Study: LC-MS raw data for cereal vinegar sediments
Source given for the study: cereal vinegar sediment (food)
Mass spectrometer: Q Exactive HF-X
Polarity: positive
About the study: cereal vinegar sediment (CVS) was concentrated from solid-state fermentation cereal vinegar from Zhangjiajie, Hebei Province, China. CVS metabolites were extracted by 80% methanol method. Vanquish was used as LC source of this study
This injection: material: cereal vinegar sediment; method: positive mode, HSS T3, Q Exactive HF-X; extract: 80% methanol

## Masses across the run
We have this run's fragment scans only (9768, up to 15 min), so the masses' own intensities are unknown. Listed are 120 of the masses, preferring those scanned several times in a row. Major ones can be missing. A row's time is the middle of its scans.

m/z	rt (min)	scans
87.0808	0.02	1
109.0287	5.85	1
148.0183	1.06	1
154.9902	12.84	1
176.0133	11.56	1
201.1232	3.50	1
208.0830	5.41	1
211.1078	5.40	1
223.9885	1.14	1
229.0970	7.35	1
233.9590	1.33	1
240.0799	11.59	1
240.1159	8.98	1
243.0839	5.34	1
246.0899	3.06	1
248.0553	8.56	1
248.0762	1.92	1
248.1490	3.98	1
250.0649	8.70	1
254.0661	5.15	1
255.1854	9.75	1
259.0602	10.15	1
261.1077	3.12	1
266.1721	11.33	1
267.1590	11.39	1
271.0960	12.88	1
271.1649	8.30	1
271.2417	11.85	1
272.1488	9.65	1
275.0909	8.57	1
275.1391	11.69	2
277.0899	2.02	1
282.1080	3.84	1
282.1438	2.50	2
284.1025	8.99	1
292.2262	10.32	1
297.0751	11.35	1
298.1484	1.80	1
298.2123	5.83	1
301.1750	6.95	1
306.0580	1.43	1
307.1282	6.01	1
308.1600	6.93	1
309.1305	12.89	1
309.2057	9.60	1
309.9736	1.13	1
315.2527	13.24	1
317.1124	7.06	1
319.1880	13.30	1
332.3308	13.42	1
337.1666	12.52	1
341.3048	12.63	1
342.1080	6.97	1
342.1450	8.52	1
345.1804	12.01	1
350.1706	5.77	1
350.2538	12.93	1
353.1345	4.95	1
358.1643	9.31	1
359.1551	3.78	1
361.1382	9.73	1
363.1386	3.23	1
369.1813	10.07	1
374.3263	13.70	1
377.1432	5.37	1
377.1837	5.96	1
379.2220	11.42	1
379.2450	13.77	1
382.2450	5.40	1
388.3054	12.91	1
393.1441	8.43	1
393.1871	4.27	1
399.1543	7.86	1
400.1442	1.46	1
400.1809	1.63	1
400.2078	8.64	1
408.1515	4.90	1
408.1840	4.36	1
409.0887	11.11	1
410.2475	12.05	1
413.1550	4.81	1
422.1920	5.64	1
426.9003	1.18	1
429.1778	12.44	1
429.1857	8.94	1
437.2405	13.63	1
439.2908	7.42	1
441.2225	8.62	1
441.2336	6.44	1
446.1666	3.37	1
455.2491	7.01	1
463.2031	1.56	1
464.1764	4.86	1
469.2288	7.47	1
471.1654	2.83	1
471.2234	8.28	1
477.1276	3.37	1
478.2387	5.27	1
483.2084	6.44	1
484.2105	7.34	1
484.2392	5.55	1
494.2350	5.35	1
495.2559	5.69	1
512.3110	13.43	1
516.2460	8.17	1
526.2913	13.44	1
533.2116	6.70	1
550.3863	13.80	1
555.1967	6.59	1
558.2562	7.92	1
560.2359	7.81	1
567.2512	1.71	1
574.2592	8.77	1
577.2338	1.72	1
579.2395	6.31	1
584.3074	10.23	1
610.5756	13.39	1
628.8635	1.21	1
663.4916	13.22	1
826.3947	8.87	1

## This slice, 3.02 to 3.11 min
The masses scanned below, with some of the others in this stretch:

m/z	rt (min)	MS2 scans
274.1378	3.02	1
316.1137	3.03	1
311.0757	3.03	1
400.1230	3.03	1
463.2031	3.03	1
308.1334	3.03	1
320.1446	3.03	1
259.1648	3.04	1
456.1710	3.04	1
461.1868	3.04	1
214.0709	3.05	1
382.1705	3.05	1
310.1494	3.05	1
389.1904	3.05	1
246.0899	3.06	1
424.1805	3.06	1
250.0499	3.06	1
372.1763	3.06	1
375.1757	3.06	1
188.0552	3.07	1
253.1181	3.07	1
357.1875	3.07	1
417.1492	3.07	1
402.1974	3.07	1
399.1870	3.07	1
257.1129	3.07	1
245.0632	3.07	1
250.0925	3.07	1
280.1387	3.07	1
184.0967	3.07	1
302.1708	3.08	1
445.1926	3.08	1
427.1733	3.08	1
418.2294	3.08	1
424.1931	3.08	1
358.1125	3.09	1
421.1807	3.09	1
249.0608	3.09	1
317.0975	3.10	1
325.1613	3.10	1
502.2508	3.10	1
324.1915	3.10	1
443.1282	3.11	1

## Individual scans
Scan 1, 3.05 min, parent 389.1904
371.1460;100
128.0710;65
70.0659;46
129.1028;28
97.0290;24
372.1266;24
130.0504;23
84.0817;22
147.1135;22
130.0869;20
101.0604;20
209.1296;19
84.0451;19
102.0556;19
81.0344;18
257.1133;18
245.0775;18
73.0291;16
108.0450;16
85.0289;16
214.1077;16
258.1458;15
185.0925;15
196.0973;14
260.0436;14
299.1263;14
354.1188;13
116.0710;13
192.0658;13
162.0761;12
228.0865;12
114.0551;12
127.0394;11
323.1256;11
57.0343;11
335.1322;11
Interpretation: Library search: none. Formula: undetermined. Small ions: 147.1135 C6H15N2O2+, 130.0869 C6H12NO2+, 130.0504 C5H8NO3+, 129.1028 C6H13N2O+, 128.0710 C6H10NO2+, 127.0394 C6H7O3+, 116.0710 C5H10NO2+, 114.0551 C5H8NO2+, 108.0450 C6H6NO+, 102.0556 C4H8NO2+, 101.0604 C5H9O2+, 97.0290 C5H5O2+, 85.0289 C4H5O2+, 84.0817 C5H10N+, 84.0451 C4H6NO+, 81.0344 C5H5O+, 73.0291 C3H5O2+, 70.0659 C4H8N+.

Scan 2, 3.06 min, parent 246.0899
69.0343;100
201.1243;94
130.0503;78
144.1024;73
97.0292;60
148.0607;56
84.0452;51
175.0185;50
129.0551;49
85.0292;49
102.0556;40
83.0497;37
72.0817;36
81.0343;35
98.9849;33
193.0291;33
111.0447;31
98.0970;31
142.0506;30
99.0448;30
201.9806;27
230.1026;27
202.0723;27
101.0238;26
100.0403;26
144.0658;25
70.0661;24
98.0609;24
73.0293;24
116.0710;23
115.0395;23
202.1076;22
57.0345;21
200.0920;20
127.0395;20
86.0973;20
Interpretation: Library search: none. Formula: undetermined. Small ions: 144.1024 C7H14NO2+, 144.0658 C6H10NO3+, 142.0506 C6H8NO3+, 130.0503 C5H8NO3+, 129.0551 C6H9O3+, 127.0395 C6H7O3+, 116.0710 C5H10NO2+, 115.0395 C5H7O3+, 111.0447 C6H7O2+, 102.0556 C4H8NO2+, 101.0238 C4H5O3+, 99.0448 C5H7O2+, 98.0970 C6H12N+, 98.0609 C5H8NO+, 97.0292 C5H5O2+, 86.0973 C5H12N+, 85.0292 C4H5O2+, 84.0452 C4H6NO+, 83.0497 C5H7O+, 81.0343 C5H5O+.

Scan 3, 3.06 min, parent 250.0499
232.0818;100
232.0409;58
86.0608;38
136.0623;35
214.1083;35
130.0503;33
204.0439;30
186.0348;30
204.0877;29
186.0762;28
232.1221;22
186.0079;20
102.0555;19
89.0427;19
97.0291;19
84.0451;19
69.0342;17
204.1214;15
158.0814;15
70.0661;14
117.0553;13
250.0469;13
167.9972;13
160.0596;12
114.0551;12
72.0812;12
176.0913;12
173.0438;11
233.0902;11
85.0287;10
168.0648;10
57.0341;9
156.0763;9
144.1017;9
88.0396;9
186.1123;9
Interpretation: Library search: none. Formula: undetermined. Neutral losses: H2O to 232.0409, CH2O2 + H2O to 186.0348. Small ions: 158.0814 C7H12NO3+, 136.0623 C5H6N5+, 130.0503 C5H8NO3+, 117.0553 C5H9O3+, 114.0551 C5H8NO2+, 102.0555 C4H8NO2+, 97.0291 C5H5O2+, 88.0396 C3H6NO2+, 86.0608 C4H8NO+, 85.0287 C4H5O2+, 84.0451 C4H6NO+, 72.0812 C4H10N+, 69.0342 C4H5O+, 57.0341 C3H5O+.

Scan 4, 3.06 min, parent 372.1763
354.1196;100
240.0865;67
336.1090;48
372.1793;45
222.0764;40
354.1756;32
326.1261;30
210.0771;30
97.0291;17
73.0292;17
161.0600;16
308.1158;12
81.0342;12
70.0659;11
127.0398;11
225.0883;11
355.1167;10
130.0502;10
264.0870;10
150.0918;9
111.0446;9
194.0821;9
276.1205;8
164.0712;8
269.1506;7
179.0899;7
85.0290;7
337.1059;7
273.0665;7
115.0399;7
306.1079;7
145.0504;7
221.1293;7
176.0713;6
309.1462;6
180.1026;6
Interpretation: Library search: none. Formula: undetermined. Small ions: 150.0918 C9H12NO+, 145.0504 C6H9O4+, 130.0502 C5H8NO3+, 127.0398 C6H7O3+, 115.0399 C5H7O3+, 111.0446 C6H7O2+, 97.0291 C5H5O2+, 85.0290 C4H5O2+, 81.0342 C5H5O+, 73.0292 C3H5O2+, 70.0659 C4H8N+.

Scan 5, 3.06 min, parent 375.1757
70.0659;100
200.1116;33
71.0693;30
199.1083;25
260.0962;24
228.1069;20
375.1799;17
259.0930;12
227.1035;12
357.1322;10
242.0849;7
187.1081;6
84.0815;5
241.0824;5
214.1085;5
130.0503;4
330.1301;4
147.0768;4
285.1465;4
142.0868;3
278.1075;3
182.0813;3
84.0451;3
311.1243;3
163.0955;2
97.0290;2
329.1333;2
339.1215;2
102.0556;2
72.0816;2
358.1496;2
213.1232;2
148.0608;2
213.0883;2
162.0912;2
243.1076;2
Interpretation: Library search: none. Candidate ion formulas, none certain: C17H31N2O3S2+ 0.12. Small ions: 70.0659 C4H8N+.

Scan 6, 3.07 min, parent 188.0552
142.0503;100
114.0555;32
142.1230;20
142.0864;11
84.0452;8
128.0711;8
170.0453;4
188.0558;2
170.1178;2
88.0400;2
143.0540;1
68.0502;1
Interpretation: Ion formula C7H10NO5+; adduct and structure open. Estimated probability 1.00. Likely class: Carboxylic acids and derivatives.
Fragment ions:
- 84.0452 C4H6NO+
- 114.0555 C5H8NO2+ loss of C2H2O3
- 142.0503 C6H8NO3+ loss of CH2O2
- 170.0453 C7H8NO4+ loss of H2O
- 188.0558 precursor

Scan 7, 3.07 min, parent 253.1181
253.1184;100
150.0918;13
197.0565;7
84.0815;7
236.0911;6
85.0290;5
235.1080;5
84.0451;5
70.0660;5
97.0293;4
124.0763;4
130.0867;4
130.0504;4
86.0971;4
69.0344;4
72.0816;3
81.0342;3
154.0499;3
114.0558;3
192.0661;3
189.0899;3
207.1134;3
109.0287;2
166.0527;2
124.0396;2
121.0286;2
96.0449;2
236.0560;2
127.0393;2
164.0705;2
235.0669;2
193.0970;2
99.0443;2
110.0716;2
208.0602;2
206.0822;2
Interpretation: Ion formula C12H17N2O4+; adduct and structure open. Estimated probability 0.99.
Fragment ions:
- 69.0344 C4H5O+
- 70.0660 C4H8N+
- 72.0816 C4H10N+
- 81.0342 C5H5O+
- 84.0451 C4H6NO+
- 84.0815 C5H10N+
- 85.0290 C4H5O2+
- 86.0971 C5H12N+
- 96.0449 C5H6NO+
- 97.0293 C5H5O2+
- 99.0443 C5H7O2+
- 109.0287 C6H5O2+
- 114.0558 C5H8NO2+
- 121.0286 C7H5O2+
- 124.0396 C6H6NO2+
- 124.0763 C7H10NO+
- 127.0393 C6H7O3+
- 130.0504 C5H8NO3+
- 130.0867 C6H12NO2+
- 150.0918 C9H12NO+
- 154.0499 C7H8NO3+ loss of C5H9NO
- 164.0705 C9H10NO2+ loss of C3H7NO2
- 166.0527 C11H6N2+•
- 192.0661 C10H10NO3+ loss of C2H7NO
- 193.0970 C10H13N2O2+ loss of C2H4O2
- 197.0565 C8H9N2O4+ loss of C4H8
- 206.0822 C11H12NO3+ loss of CH5NO
- 207.1134 C11H15N2O2+ loss of CH2O2
- 235.1080 C12H15N2O3+ loss of H2O
- 253.1184 precursor

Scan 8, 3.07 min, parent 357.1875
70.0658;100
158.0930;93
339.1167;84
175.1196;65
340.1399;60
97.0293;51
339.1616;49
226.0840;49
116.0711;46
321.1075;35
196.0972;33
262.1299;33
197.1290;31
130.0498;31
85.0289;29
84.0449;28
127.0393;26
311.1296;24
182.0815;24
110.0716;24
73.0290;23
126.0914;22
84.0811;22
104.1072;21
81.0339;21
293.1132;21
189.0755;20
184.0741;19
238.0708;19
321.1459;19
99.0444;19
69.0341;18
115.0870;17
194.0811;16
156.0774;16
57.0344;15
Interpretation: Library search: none. Formula: undetermined. Small ions: 158.0930 C6H12N3O2+, 156.0774 C6H10N3O2+, 127.0393 C6H7O3+, 126.0914 C7H12NO+, 116.0711 C5H10NO2+, 115.0870 C5H11N2O+, 110.0716 C5H8N3+, 104.1072 C5H14NO+, 99.0444 C5H7O2+, 97.0293 C5H5O2+, 85.0289 C4H5O2+, 84.0811 C5H10N+, 84.0449 C4H6NO+, 81.0339 C5H5O+, 73.0290 C3H5O2+, 70.0658 C4H8N+, 69.0341 C4H5O+.

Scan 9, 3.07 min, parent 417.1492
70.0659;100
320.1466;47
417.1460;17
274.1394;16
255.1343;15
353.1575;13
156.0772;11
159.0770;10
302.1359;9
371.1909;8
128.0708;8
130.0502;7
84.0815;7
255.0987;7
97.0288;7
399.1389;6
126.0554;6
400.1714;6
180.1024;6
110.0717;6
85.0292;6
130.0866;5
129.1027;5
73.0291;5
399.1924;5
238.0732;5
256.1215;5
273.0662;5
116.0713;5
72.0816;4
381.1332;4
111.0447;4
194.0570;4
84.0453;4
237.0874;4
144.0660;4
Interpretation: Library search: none. Formula: undetermined. Small ions: 159.0770 C6H11N2O3+, 156.0772 C6H10N3O2+, 130.0866 C6H12NO2+, 130.0502 C5H8NO3+, 129.1027 C6H13N2O+, 128.0708 C6H10NO2+, 126.0554 C6H8NO2+, 110.0717 C5H8N3+, 97.0288 C5H5O2+, 85.0292 C4H5O2+, 84.0815 C5H10N+, 73.0291 C3H5O2+, 70.0659 C4H8N+.

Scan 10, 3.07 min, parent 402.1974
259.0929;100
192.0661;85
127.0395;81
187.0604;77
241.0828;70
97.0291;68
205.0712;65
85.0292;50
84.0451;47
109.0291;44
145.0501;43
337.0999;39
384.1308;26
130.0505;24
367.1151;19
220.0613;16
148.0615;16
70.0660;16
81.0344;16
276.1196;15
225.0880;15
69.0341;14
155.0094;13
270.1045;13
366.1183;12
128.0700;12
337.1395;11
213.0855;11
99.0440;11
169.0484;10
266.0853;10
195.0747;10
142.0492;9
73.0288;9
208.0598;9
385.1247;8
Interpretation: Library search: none. Formula: undetermined. Small ions: 148.0615 C5H10NO4+, 145.0501 C6H9O4+, 130.0505 C5H8NO3+, 127.0395 C6H7O3+, 109.0291 C6H5O2+, 99.0440 C5H7O2+, 97.0291 C5H5O2+, 85.0292 C4H5O2+, 84.0451 C4H6NO+, 81.0344 C5H5O+, 73.0288 C3H5O2+, 70.0660 C4H8N+, 69.0341 C4H5O+.

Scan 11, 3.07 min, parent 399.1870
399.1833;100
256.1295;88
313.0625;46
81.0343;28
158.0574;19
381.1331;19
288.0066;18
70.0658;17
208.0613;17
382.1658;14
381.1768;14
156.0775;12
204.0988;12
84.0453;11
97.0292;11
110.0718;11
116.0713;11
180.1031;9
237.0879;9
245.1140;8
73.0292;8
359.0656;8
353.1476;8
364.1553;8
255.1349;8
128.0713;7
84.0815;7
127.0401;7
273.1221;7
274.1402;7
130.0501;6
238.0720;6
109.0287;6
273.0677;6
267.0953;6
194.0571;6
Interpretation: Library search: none. Formula: undetermined. Small ions: 156.0775 C6H10N3O2+, 130.0501 C5H8NO3+, 128.0713 C6H10NO2+, 116.0713 C5H10NO2+, 110.0718 C5H8N3+, 109.0287 C6H5O2+, 97.0292 C5H5O2+, 84.0815 C5H10N+, 84.0453 C4H6NO+, 81.0343 C5H5O+, 73.0292 C3H5O2+, 70.0658 C4H8N+.

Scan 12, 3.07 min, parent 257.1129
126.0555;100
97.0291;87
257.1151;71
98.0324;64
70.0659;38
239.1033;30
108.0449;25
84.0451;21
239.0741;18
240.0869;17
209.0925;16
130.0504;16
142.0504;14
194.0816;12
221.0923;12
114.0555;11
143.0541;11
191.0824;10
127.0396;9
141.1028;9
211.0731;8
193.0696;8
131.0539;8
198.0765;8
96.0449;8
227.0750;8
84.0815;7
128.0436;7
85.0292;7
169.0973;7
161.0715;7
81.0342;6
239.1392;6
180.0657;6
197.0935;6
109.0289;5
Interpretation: Ion formula C11H17N2O5+; adduct and structure open. Estimated probability 0.98.
Fragment ions:
- 70.0659 C4H8N+
- 81.0342 C5H5O+
- 84.0451 C4H6NO+
- 84.0815 C5H10N+
- 85.0292 C4H5O2+
- 96.0449 C5H6NO+
- 97.0291 C5H5O2+
- 108.0449 C6H6NO+
- 109.0289 C6H5O2+
- 114.0555 C5H8NO2+
- 126.0555 C6H8NO2+
- 127.0396 C6H7O3+
- 130.0504 C5H8NO3+
- 141.1028 C7H13N2O+
- 142.0504 C6H8NO3+
- 161.0715 C9H9N2O+
- 169.0973 C8H13N2O2+ loss of C3H4O3
- 180.0657 C9H10NO3+ loss of C2H7NO2
- 191.0824 C10H11N2O2+
- 194.0816 C10H12NO3+ loss of CH5NO2
- 197.0935 C9H13N2O3+ loss of C2H4O2
- 198.0765 C9H12NO4+ loss of C2H5NO
- 209.0925 C10H13N2O3+ loss of CH4O2
- 211.0731 C9H11N2O4+ loss of C2H6O
- 221.0923 C11H13N2O3+ loss of 2 H2O
- 239.1033 C11H15N2O4+ loss of H2O
- 240.0869 C11H14NO5+ loss of NH3
- 257.1151 precursor

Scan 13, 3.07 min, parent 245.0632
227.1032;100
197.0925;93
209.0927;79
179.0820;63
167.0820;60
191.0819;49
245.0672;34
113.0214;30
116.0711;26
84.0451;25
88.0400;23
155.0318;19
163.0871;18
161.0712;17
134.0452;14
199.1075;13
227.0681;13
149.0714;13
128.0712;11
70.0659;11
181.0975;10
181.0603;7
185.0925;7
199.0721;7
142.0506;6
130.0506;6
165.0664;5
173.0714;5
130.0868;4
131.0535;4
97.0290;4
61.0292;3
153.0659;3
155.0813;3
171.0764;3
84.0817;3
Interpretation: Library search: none. Formula: undetermined. Neutral losses: C5H8O4 to 113.0214.

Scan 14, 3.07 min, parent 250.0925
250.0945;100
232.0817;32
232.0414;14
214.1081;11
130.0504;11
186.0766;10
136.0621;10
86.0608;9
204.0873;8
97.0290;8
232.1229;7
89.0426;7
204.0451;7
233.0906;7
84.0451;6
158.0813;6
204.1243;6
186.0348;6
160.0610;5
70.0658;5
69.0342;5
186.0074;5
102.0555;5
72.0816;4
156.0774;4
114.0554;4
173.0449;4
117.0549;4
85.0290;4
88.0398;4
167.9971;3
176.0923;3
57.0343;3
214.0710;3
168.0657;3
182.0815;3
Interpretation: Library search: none. Formula: undetermined. Neutral losses: CH2O2 to 204.0873, CH2O2 + H2O to 186.0766, C2H2O3 to 176.0923, C6H10O5 to 88.0398. Small ions: 160.0610 C6H10NO4+, 158.0813 C7H12NO3+, 156.0774 C6H10N3O2+, 136.0621 C5H6N5+, 130.0504 C5H8NO3+, 117.0549 C5H9O3+, 114.0554 C5H8NO2+, 102.0555 C4H8NO2+, 97.0290 C5H5O2+, 88.0398 C3H6NO2+, 86.0608 C4H8NO+, 85.0290 C4H5O2+, 84.0451 C4H6NO+, 70.0658 C4H8N+, 69.0342 C4H5O+.

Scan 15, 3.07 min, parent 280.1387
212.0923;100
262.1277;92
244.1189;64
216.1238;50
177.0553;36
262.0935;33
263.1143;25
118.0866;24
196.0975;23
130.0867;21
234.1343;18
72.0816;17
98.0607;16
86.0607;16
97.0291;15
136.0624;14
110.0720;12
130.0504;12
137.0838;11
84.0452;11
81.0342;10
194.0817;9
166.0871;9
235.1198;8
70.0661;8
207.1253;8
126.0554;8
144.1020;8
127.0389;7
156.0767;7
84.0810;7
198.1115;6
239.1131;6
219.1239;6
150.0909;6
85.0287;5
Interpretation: Ion C11H22NO7+, likely [M+H]+ of C11H21NO7; structure open. Estimated probability 0.98. Likely class: Carboxylic acids and derivatives.
Fragment ions:
- 70.0661 C4H8N+
- 72.0816 C4H10N+
- 81.0342 C5H5O+
- 84.0452 C4H6NO+
- 84.0810 C5H10N+
- 85.0287 C4H5O2+
- 86.0607 C4H8NO+
- 97.0291 C5H5O2+
- 98.0607 C5H8NO+
- 118.0866 C5H12NO2+
- 126.0554 C6H8NO2+
- 127.0389 C6H7O3+
- 130.0504 C5H8NO3+
- 130.0867 C6H12NO2+
- 137.0838 C8H11NO+•
- 144.1020 C7H14NO2+
- 166.0871 C9H12NO2+
- 177.0553 C10H9O3+
- 194.0817 C10H12NO3+
- 196.0975 C10H14NO3+
- 212.0923 C10H14NO4+
- 216.1238 C10H18NO4+ loss of CH2O2 + H2O
- 219.1239 C10H19O5+ loss of CH3NO2
- 234.1343 C10H20NO5+ loss of CH2O2
- 239.1131 C9H19O7+ loss of C2H3N
- 244.1189 C11H18NO5+ loss of 2 H2O
- 263.1143 C11H19O7+ loss of NH3

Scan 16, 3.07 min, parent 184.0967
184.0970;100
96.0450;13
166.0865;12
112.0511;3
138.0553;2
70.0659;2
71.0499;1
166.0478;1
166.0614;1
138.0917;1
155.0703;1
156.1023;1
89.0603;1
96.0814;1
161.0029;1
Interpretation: Ion formula C9H14NO3+; adduct and structure open. Estimated probability 1.00.
Fragment ions:
- 70.0659 C4H8N+
- 71.0499 C4H7O+
- 89.0603 C4H9O2+ loss of C5H5NO
- 96.0450 C5H6NO+ loss of C4H8O2
- 96.0814 C6H10N+ loss of C3H4O3
- 138.0553 C7H8NO2+ loss of C2H6O
- 138.0917 C8H12NO+ loss of CH2O2
- 155.0703 C8H11O3+ loss of CH3N
- 156.1023 C8H14NO2+ loss of CO
- 166.0865 C9H12NO2+ loss of H2O
- 184.0970 precursor

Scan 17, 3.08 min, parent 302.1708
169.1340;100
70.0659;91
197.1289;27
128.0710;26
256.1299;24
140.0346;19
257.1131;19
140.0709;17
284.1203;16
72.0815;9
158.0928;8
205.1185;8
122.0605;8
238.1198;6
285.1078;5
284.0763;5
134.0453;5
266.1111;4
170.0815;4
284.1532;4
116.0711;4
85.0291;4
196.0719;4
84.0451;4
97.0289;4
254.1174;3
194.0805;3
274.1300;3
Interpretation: [M+H]+ of C13H23N3O5; a weak lead is Pro-Val-Ser, CC(C)C(NC(=O)C1CCCN1)C(=O)NC(CO)C(=O)O or something close to it. Estimated probability 0.52.
Possible structures for C13H23N3O5 [M+H]+ (probability):
- Pro-Val-Ser, CC(C)C(NC(=O)C1CCCN1)C(=O)NC(CO)C(=O)O 0.37
- none of these 0.63
Fragment ions:
- 70.0659 C4H8N+
- 72.0815 C4H10N+
- 85.0291 C4H5O2+
- 116.0711 C5H10NO2+
- 122.0605 C7H8NO+
- 128.0710 C6H10NO2+
- 134.0453 C4H8NO4+
- 140.0346 C6H6NO3+
- 140.0709 C7H10NO2+
- 158.0928 C6H12N3O2+
- 169.1340 C9H17N2O+
- 170.0815 C8H12NO3+
- 197.1289 C10H17N2O2+
- 205.1185 C8H17N2O4+ loss of C5H7NO
- 238.1198 C11H16N3O3+
- 256.1299 C11H18N3O4+ loss of C2H6O

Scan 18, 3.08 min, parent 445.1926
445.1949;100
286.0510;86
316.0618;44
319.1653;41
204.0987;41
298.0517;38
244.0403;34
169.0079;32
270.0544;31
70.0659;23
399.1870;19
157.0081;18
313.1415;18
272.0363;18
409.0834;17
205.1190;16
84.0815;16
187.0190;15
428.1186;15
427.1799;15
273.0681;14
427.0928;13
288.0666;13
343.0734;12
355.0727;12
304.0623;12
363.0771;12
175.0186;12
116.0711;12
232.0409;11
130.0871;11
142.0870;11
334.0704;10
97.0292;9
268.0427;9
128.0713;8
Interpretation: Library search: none. Formula: undetermined. Small ions: 142.0870 C7H12NO2+, 130.0871 C6H12NO2+, 128.0713 C6H10NO2+, 116.0711 C5H10NO2+, 97.0292 C5H5O2+, 84.0815 C5H10N+, 70.0659 C4H8N+.

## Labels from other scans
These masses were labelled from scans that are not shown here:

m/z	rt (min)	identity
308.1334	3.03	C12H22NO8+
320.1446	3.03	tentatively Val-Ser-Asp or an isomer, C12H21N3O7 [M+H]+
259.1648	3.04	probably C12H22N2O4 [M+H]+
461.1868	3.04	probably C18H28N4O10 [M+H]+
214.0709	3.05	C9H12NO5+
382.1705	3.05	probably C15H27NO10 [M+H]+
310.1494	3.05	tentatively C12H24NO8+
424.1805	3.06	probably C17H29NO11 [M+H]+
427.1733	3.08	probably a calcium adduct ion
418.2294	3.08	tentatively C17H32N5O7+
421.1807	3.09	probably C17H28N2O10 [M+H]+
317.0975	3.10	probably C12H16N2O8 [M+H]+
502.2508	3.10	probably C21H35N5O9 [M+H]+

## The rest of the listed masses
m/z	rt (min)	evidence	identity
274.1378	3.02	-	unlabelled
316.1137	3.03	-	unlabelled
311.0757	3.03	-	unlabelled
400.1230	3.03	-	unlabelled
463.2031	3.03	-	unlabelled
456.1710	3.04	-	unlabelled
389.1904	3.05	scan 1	unlabelled
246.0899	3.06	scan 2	unlabelled
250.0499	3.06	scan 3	unlabelled
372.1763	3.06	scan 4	unlabelled
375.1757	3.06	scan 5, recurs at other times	unlabelled (perhaps background, or a peak's tail)
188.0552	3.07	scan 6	C7H10NO5+
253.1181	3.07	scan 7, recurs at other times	C12H17N2O4+ (perhaps background, or a peak's tail)
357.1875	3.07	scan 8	unlabelled
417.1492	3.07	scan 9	unlabelled
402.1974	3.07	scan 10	unlabelled
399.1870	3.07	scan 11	unlabelled
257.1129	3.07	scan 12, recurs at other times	C11H17N2O5+ (perhaps background, or a peak's tail)
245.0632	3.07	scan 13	unlabelled
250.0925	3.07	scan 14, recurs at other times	unlabelled (perhaps background, or a peak's tail)
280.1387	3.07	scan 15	probably C11H21NO7 [M+H]+
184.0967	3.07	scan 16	C9H14NO3+
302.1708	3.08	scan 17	tentatively Pro-Val-Ser or an isomer, C13H23N3O5 [M+H]+
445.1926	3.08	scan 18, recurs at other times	unlabelled (perhaps background, or a peak's tail)
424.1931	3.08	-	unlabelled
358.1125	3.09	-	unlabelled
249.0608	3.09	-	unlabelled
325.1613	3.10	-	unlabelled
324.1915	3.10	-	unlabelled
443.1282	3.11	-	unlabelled